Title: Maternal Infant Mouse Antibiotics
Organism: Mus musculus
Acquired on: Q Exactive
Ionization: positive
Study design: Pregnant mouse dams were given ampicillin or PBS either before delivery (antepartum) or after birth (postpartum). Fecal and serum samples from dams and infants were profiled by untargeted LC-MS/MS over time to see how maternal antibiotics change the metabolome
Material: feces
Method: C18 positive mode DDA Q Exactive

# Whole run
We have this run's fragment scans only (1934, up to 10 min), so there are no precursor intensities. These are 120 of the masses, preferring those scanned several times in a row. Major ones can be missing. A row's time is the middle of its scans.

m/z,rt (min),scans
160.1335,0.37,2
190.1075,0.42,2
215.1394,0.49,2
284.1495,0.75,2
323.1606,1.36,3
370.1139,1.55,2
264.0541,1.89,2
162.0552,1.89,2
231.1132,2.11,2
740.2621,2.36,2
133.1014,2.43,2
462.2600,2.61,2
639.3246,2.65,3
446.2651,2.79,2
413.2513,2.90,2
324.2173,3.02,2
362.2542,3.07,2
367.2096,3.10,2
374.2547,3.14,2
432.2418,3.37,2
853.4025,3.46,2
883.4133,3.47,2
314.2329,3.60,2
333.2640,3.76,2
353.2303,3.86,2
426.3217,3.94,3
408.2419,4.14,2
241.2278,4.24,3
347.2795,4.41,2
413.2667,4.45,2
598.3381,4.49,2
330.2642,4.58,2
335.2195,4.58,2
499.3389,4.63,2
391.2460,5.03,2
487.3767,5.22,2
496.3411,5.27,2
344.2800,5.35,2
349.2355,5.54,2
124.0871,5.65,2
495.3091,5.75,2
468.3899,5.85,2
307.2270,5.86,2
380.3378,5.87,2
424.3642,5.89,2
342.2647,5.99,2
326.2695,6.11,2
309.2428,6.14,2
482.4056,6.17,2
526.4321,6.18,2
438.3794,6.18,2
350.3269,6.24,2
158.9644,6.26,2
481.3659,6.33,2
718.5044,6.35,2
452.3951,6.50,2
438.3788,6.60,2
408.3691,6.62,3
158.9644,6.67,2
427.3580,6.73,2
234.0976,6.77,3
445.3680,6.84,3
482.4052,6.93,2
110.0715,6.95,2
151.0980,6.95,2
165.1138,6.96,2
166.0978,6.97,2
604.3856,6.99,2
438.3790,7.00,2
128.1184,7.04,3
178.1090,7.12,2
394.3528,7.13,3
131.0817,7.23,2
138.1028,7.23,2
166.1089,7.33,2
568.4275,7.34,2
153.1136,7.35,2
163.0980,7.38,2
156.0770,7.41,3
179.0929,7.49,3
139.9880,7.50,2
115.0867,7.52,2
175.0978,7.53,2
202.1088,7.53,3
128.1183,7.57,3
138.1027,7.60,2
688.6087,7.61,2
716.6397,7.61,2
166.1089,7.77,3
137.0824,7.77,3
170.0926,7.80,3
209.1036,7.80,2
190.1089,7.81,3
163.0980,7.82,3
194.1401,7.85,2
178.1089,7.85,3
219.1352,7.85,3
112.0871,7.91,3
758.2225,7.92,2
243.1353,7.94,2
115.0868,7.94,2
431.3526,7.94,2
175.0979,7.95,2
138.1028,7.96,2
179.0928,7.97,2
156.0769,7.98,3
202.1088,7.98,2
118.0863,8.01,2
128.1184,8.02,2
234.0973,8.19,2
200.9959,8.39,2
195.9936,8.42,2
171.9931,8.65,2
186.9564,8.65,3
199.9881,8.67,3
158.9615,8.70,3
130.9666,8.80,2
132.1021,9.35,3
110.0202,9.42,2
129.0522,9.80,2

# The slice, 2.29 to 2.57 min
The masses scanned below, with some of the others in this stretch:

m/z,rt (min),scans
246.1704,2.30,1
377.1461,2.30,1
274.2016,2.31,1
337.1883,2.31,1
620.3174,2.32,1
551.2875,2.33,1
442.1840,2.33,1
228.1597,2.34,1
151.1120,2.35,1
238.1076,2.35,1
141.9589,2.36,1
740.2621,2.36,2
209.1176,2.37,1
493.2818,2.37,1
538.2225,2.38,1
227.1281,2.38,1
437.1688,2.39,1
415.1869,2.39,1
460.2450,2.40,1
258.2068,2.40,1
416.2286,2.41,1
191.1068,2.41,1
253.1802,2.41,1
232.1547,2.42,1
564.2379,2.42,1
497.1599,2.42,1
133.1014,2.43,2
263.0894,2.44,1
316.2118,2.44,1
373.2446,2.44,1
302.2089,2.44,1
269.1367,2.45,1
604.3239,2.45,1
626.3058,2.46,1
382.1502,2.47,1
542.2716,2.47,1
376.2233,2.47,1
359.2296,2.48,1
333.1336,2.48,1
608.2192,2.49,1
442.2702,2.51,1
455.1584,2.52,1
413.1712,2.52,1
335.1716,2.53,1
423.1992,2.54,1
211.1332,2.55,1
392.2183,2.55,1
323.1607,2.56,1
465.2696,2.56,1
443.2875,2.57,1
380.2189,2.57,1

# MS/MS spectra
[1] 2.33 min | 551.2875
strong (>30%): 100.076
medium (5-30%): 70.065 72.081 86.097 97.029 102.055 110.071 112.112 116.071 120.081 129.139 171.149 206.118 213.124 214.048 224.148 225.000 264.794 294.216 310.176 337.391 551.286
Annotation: Small ions: 171.149 C9H19N2O+, 129.139 C7H17N2+, 120.081 C8H10N+, 116.071 C5H10NO2+, 112.112 C7H14N+, 110.071 C5H8N3+, 102.055 C4H8NO2+, 100.076 C5H10NO+, 97.029 C5H5O2+, 86.097 C5H12N+, 72.081 C4H10N+, 70.065 C4H8N+. Tentative formulas, best first: C30H39N4O6+, score 0.23.

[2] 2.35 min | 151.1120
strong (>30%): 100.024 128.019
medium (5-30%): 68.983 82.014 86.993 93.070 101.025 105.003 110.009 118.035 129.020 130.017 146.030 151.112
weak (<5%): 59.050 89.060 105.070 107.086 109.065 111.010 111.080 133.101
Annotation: The ion is C10H15O+. May be an in-source fragment. Much of the strong signal is not assigned to this ion.

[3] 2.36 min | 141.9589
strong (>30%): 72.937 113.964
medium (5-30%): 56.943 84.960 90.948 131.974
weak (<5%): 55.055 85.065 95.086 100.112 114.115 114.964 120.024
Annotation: Likely inorganic or metal-containing ion. Estimated probability 0.80.

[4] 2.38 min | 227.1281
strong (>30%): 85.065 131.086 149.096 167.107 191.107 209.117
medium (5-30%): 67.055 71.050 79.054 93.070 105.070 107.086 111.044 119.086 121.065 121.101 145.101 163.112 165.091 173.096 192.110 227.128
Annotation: Formula C12H18O4, ion [M+H]+. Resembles 12-hydroxyjasmonic acid (O=C(O)CC1CCC(=O)C1CC=CCCO) but not peak for peak; possibly an isomer.
Peak assignments:
227.128 C12H19O4+ (precursor)
209.117 C12H17O3+ loss of H2O
191.107 C12H15O2+ loss of 2 H2O
173.096 C12H13O+ loss of 3 H2O
167.107 C10H15O2+ loss of C2H4O2
165.091 C10H13O2+ loss of C2H6O2
163.112 C11H15O+ loss of CH2O2 + H2O
149.096 C10H13O+ loss of C2H6O3
145.101 C11H13+
131.086 C10H11+
119.086 C9H11+
111.044 C6H7O2+
105.070 C8H9+
93.070 C7H9+
85.065 C5H9O+
79.054 C6H7+
71.050 C4H7O+
67.055 C5H7+

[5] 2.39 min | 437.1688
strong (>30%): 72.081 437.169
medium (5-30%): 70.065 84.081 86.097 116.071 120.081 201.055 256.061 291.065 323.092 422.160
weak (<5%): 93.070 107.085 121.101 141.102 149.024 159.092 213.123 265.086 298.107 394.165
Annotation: Tentatively N-acetylphenylalanine, CC(=O)NC(Cc1ccccc1)C(=O)O or a related isomer (C11H13NO3, [2M+Na]+). This ion alone may not settle the call. Estimated probability 0.56.
Peak assignments:
437.169 C22H26N2NaO6+ (precursor)
323.092 C19H15O5+
298.107 C17H16NO4+
265.086 C17H13O3+
256.061 C14H10NO4+
213.123 C10H17N2O3+
201.055 C12H9O3+
159.092 C10H11N2+
149.024 C8H5O3+
141.102 C7H13N2O+
121.101 C9H13+
120.081 C8H10N+
116.071 C5H10NO2+
107.085 C8H11+
93.070 C7H9+
86.097 C5H12N+
84.081 C5H10N+
72.081 C4H10N+
70.065 C4H8N+

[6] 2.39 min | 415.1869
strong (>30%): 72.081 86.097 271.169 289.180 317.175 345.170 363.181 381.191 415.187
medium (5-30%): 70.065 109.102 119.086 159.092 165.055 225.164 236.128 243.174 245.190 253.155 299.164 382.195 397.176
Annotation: Comes out with scan 5, and the two masses fit one molecule, C11H13NO3, as [2M+Na]+ there and [2M+H]+ here. Going by this scan only: Losses from the precursor: H2O to 397.176. Small ions: 159.092 C10H11N2+, 119.086 C9H11+, 109.102 C8H13+, 86.097 C5H12N+, 72.081 C4H10N+, 70.065 C4H8N+.

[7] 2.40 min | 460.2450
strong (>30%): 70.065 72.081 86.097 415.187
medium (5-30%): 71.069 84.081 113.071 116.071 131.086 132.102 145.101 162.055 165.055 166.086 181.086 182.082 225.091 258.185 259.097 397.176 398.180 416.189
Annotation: Losses from the precursor: C2H7N to 415.187. Tentative formulas, best first: C24H34N3O6+, score 0.71. The first would be C24H33N3O6 as [M+H]+. Assuming C24H34N3O6+: assigned product ions: 415.187 C22H27N2O6+, 397.176 C22H25N2O5+, 259.097 C15H15O4+, 225.091 C15H13O2+, 182.082 C9H12NO3+, 181.086 C10H13O3+, 166.086 C9H12NO2+, 165.055 C9H9O3+, 162.055 C9H8NO2+, 145.101 C11H13+, 132.102 C6H14NO2+, 131.086 C10H11+, 116.071 C5H10NO2+, 113.071 C5H9N2O+, 86.097 C5H12N+, 84.081 C5H10N+, 72.081 C4H10N+, 70.065 C4H8N+.

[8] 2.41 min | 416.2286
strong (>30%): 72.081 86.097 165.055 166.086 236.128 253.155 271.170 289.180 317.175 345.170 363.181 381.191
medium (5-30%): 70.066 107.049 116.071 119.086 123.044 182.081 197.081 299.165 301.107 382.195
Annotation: Tentative composition C20H34NO8+. Estimated probability 0.81.
Peak assignments:
381.191 C20H29O7+ loss of H2O + NH3
363.181 C20H27O6+ loss of 2 H2O + NH3
345.170 C20H25O5+
317.175 C19H25O4+
299.165 C19H23O3+
289.180 C18H25O3+
271.170 C18H23O2+
236.128 C13H18NO3+
197.081 C10H13O4+
182.081 C9H12NO3+
166.086 C9H12NO2+
165.055 C9H9O3+
123.044 C7H7O2+
119.086 C9H11+
107.049 C7H7O+

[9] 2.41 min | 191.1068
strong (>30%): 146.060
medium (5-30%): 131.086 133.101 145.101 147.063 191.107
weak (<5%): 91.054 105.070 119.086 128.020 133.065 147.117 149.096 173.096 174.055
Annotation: Elutes with scan 4, and the two masses fit one molecule, C12H18O4, as [M+H]+ there and [M+H-2H2O]+ here. The ion is then C12H15O2+.

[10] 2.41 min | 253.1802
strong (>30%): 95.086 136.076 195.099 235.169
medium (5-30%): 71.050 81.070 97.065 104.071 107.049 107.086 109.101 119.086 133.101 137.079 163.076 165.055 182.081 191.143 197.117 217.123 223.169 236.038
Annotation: The ion is C15H25O3+. Much of the strong signal is not assigned to this ion.

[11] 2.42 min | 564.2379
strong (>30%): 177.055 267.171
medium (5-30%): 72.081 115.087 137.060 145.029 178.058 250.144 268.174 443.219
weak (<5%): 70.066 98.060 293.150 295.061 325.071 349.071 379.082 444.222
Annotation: Small ions: 137.060 C8H9O2+, 115.087 C5H11N2O+, 72.081 C4H10N+. Tentative formulas, best first: C27H38N3O8S+, score 0.19.

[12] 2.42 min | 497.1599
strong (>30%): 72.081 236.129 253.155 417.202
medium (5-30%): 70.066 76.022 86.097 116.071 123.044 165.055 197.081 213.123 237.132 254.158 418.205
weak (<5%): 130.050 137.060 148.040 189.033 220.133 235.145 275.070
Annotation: Losses from the precursor: SO3 to 417.202. Small ions: 123.044 C7H7O2+, 116.071 C5H10NO2+, 86.097 C5H12N+, 72.081 C4H10N+, 70.066 C4H8N+. Tentative formulas, best first: C22H29N2O9S+, score 0.28.

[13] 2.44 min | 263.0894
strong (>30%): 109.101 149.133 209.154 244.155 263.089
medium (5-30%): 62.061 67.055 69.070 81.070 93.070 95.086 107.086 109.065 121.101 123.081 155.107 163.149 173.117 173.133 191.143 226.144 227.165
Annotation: C12H16NaO5+; most likely C12H16O5 as [M+Na]+. No structure assigned. This ion alone may not settle the call. Estimated probability 0.89.
Peak assignments:
263.089 C12H16NaO5+ (precursor)
155.107 C9H15O2+
123.081 C8H11O+
121.101 C9H13+
109.101 C8H13+
109.065 C7H9O+
107.086 C8H11+
95.086 C7H11+
93.070 C7H9+
81.070 C6H9+
69.070 C5H9+
67.055 C5H7+

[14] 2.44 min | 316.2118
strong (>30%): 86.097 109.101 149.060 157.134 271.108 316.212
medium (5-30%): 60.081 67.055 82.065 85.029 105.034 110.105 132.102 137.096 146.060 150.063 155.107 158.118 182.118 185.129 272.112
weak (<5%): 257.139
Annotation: Tentatively the lipid CAR 9:1;O (C16H29NO5, [M+H]+). Estimated probability 0.58.
Peak assignments:
316.212 C16H30NO5+ (precursor)
257.139 C13H21O5+ loss of C3H9N
182.118 C10H16NO2+
158.118 C8H16NO2+
155.107 C9H15O2+
149.060 C9H9O2+
146.060 C9H8NO+
137.096 C9H13O+
132.102 C6H14NO2+
109.101 C8H13+
105.034 C7H5O+
86.097 C5H12N+
85.029 C4H5O2+
82.065 C5H8N+
67.055 C5H7+
60.081 C3H10N+

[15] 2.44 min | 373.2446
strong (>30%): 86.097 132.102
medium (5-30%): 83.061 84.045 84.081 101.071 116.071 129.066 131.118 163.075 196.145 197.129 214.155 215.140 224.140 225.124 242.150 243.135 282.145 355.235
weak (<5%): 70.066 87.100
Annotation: Tentatively Gln-Leu-Ile, CCC(C)C(NC(=O)C(CC(C)C)NC(=O)C(N)CCC(N)=O)C(=O)O or a related isomer (C17H32N4O5, [M+H]+). Estimated probability 0.51.
Peak assignments:
355.235 C17H31N4O4+ loss of H2O
243.135 C11H19N2O4+
242.150 C11H20N3O3+
225.124 C11H17N2O3+
224.140 C11H18N3O2+
215.140 C10H19N2O3+
214.155 C10H20N3O2+
197.129 C10H17N2O2+
196.145 C10H18N3O+
163.075 C10H11O2+
132.102 C6H14NO2+
131.118 C6H15N2O+
129.066 C5H9N2O2+
116.071 C5H10NO2+
101.071 C4H9N2O+
86.097 C5H12N+
84.081 C5H10N+
84.045 C4H6NO+
83.061 C4H7N2+
70.066 C4H8N+

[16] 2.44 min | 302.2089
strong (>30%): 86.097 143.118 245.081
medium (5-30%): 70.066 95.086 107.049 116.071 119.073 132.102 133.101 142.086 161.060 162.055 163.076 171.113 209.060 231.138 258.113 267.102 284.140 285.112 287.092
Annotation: Tentative composition C14H28N3O4+. A better scan would help confirm this. Estimated probability 0.65.
Peak assignments:
171.113 C8H15N2O2+
163.076 C10H11O2+
162.055 C9H8NO2+
161.060 C10H9O2+
143.118 C7H15N2O+
142.086 C7H12NO2+
133.101 C10H13+
132.102 C6H14NO2+
116.071 C5H10NO2+
107.049 C7H7O+
95.086 C7H11+
86.097 C5H12N+
70.066 C4H8N+

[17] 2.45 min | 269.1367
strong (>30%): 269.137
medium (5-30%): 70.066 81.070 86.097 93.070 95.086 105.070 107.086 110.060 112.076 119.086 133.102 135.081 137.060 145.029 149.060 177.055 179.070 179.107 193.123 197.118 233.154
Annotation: Small ions: 137.060 C8H9O2+, 133.102 C10H13+, 119.086 C9H11+, 112.076 C6H10NO+, 110.060 C6H8NO+, 107.086 C8H11+, 105.070 C8H9+, 95.086 C7H11+, 93.070 C7H9+, 86.097 C5H12N+, 81.070 C6H9+, 70.066 C4H8N+.

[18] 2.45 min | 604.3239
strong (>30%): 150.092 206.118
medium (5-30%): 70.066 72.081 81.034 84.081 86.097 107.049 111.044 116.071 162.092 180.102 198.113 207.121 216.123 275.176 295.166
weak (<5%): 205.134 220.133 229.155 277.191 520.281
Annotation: Tentative composition C31H46N3O9+. Estimated probability 0.59.
Peak assignments:
520.281 C30H38N3O5+
295.166 C15H23N2O4+
277.191 C16H25N2O2+
275.176 C16H23N2O2+
229.155 C11H21N2O3+
220.133 C13H18NO2+
216.123 C10H18NO4+
206.118 C12H16NO2+
205.134 C12H17N2O+
198.113 C10H16NO3+
180.102 C10H14NO2+
162.092 C10H12NO+
150.092 C9H12NO+
116.071 C5H10NO2+
111.044 C6H7O2+
107.049 C7H7O+
86.097 C5H12N+
84.081 C5H10N+
81.034 C5H5O+
72.081 C4H10N+
70.066 C4H8N+
Chance of each structure for C31H45N3O9 [M+H]+:
O=C(CCc1ccc(O)cc1)NCCCN(CCCCNCC(=O)C(O)C(O)C(O)CO)C(=O)CCc1ccc(O)cc1 (in silico) (0.14)
something else (0.86)

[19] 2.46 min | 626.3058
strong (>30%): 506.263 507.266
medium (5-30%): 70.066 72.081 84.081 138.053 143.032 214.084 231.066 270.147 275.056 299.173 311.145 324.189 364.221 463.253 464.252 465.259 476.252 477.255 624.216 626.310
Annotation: Losses from the precursor: C6H10O5 to 464.252. Small ions: 84.081 C5H10N+, 72.081 C4H10N+, 70.066 C4H8N+.

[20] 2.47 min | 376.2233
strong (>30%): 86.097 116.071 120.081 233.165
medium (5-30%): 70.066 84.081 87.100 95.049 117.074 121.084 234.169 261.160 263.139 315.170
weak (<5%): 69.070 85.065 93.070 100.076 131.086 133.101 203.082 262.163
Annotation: Tentatively Leu-Phe-Pro, CC(C)CC(N)C(=O)NC(Cc1ccccc1)C(=O)N1CCCC1C(=O)O or a related isomer (C20H29N3O4, [M+H]+). Estimated probability 0.52.
Peak assignments:
315.170 C18H23N2O3+ loss of C2H7NO
263.139 C14H19N2O3+
261.160 C15H21N2O2+
233.165 C14H21N2O+
120.081 C8H10N+
116.071 C5H10NO2+
100.076 C5H10NO+
95.049 C6H7O+
86.097 C5H12N+
84.081 C5H10N+
70.066 C4H8N+
Chance of each structure for C20H29N3O4 [M+H]+:
Leu-Phe-Pro, CC(C)CC(N)C(=O)NC(Cc1ccccc1)C(=O)N1CCCC1C(=O)O (0.25)
Ile-Phe-Pro, CCC(C)C(N)C(=O)NC(Cc1ccccc1)C(=O)N1CCCC1C(=O)O (0.09)
Phe-Leu-Pro, CC(C)CC(NC(=O)C(N)Cc1ccccc1)C(=O)N1CCCC1C(=O)O (0.04)
Phe-Ile-Pro, CCC(C)C(NC(=O)C(N)Cc1ccccc1)C(=O)N1CCCC1C(=O)O (0.04)
something else (0.58)

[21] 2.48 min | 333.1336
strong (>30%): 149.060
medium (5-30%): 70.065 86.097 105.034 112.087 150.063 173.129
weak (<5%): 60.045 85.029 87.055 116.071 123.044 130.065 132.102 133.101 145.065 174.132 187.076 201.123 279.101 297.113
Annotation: Small ions: 173.129 C8H17N2O2+, 112.087 C5H10N3+, 86.097 C5H12N+, 70.065 C4H8N+.

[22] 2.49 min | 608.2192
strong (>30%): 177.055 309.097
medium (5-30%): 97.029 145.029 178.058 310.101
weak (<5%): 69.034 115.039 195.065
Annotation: Tentatively COc1cc(C=CC(=O)OCC2OC(OC3C(O)COC(OC4COC(O)C(O)C4O)C3O)C(O)C2O)ccc1O or a related isomer (C25H34O16, [M+NH4]+). Estimated probability 0.52.
Peak assignments:
309.097 C15H17O7+
177.055 C10H9O3+
145.029 C9H5O2+
97.029 C5H5O2+

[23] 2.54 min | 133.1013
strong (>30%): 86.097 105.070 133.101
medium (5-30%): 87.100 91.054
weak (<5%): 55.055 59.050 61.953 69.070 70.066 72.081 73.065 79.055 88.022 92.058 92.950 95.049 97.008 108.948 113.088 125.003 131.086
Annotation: Losses from the precursor: C2H4 to 105.070, C3H6 to 91.054. Small ions: 105.070 C8H9+, 91.054 C7H7+.

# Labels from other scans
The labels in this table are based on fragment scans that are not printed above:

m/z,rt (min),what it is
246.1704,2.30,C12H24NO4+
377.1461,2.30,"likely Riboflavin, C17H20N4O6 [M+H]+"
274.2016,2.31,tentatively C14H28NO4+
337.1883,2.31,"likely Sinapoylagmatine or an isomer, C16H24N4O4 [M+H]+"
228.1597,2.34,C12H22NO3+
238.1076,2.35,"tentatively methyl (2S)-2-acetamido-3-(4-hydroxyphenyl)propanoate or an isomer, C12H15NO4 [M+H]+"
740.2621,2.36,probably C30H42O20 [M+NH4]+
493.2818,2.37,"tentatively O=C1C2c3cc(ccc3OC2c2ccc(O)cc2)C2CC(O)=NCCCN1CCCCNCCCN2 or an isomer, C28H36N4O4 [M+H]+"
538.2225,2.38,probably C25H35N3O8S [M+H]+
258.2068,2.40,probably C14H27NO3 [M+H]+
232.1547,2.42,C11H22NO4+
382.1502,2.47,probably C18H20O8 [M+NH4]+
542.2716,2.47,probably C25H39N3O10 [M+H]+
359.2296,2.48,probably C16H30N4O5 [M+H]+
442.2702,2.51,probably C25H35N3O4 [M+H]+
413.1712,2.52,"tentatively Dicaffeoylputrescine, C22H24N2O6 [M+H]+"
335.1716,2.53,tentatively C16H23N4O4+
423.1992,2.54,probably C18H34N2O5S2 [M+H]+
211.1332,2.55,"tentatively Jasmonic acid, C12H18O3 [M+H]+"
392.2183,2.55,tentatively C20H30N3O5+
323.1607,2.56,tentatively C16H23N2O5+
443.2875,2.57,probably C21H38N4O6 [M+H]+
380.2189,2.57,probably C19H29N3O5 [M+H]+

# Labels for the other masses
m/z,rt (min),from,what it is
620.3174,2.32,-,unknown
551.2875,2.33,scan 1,unknown
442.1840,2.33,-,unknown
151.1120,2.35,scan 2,probably C10H15O+ (the spectrum may be mixed)
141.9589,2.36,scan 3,probably an inorganic or metal-containing ion
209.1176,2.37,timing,probably [M+H-H2O]+ of the molecule that gives 227.1281 (tentatively 12-hydroxyjasmonic acid or an isomer)
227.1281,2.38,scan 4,"tentatively 12-hydroxyjasmonic acid or an isomer, C12H18O4 [M+H]+"
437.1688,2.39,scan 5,"tentatively N-acetylphenylalanine or an isomer, C11H13NO3 [2M+Na]+"
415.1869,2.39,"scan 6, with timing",probably [2M+H]+ of the molecule that gives 437.1688 (tentatively N-acetylphenylalanine or an isomer)
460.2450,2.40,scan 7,unknown
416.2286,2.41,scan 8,tentatively C20H34NO8+
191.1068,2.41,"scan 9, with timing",probably [M+H-2H2O]+ of the molecule that gives 227.1281 (tentatively 12-hydroxyjasmonic acid or an isomer)
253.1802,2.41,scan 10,probably C15H25O3+ (the spectrum may be mixed)
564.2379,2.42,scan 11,unknown
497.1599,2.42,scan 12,unknown
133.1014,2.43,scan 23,unknown
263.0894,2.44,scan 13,probably C12H16O5 [M+Na]+
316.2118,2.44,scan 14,"tentatively CAR 9:1;O, C16H29NO5 [M+H]+"
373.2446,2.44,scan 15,"tentatively Gln-Leu-Ile or an isomer, C17H32N4O5 [M+H]+"
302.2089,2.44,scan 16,tentatively C14H28N3O4+
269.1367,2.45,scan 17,unknown
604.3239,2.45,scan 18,tentatively C31H46N3O9+
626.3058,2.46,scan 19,unknown
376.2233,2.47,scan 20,"tentatively Leu-Phe-Pro or an isomer, C20H29N3O4 [M+H]+"
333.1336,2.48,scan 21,unknown
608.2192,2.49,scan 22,"tentatively COc1cc(C=CC(=O)OCC2OC(OC3C(O)COC(OC4COC(O)C(O)C4O)C3O)C(O)C2O)ccc1O or an isomer, C25H34O16 [M+NH4]+"
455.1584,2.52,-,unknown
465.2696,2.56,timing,probably [M+Na]+ of the molecule that gives 443.2875 (C21H38N4O6)

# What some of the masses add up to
- At 2.38 min, 3 masses probably come from one molecule, tentatively 12-hydroxyjasmonic acid or an isomer (C12H18O4): 227.1281 [M+H]+, 209.1176 [M+H-H2O]+ and 191.1068 [M+H-2H2O]+.
- At 2.39 min, 2 masses probably come from one molecule, tentatively N-acetylphenylalanine or an isomer (C11H13NO3): 437.1688 [2M+Na]+ and 415.1869 [2M+H]+.
- At 2.57 min, 2 masses probably come from one molecule, C21H38N4O6: 443.2875 [M+H]+ and 465.2696 [M+Na]+.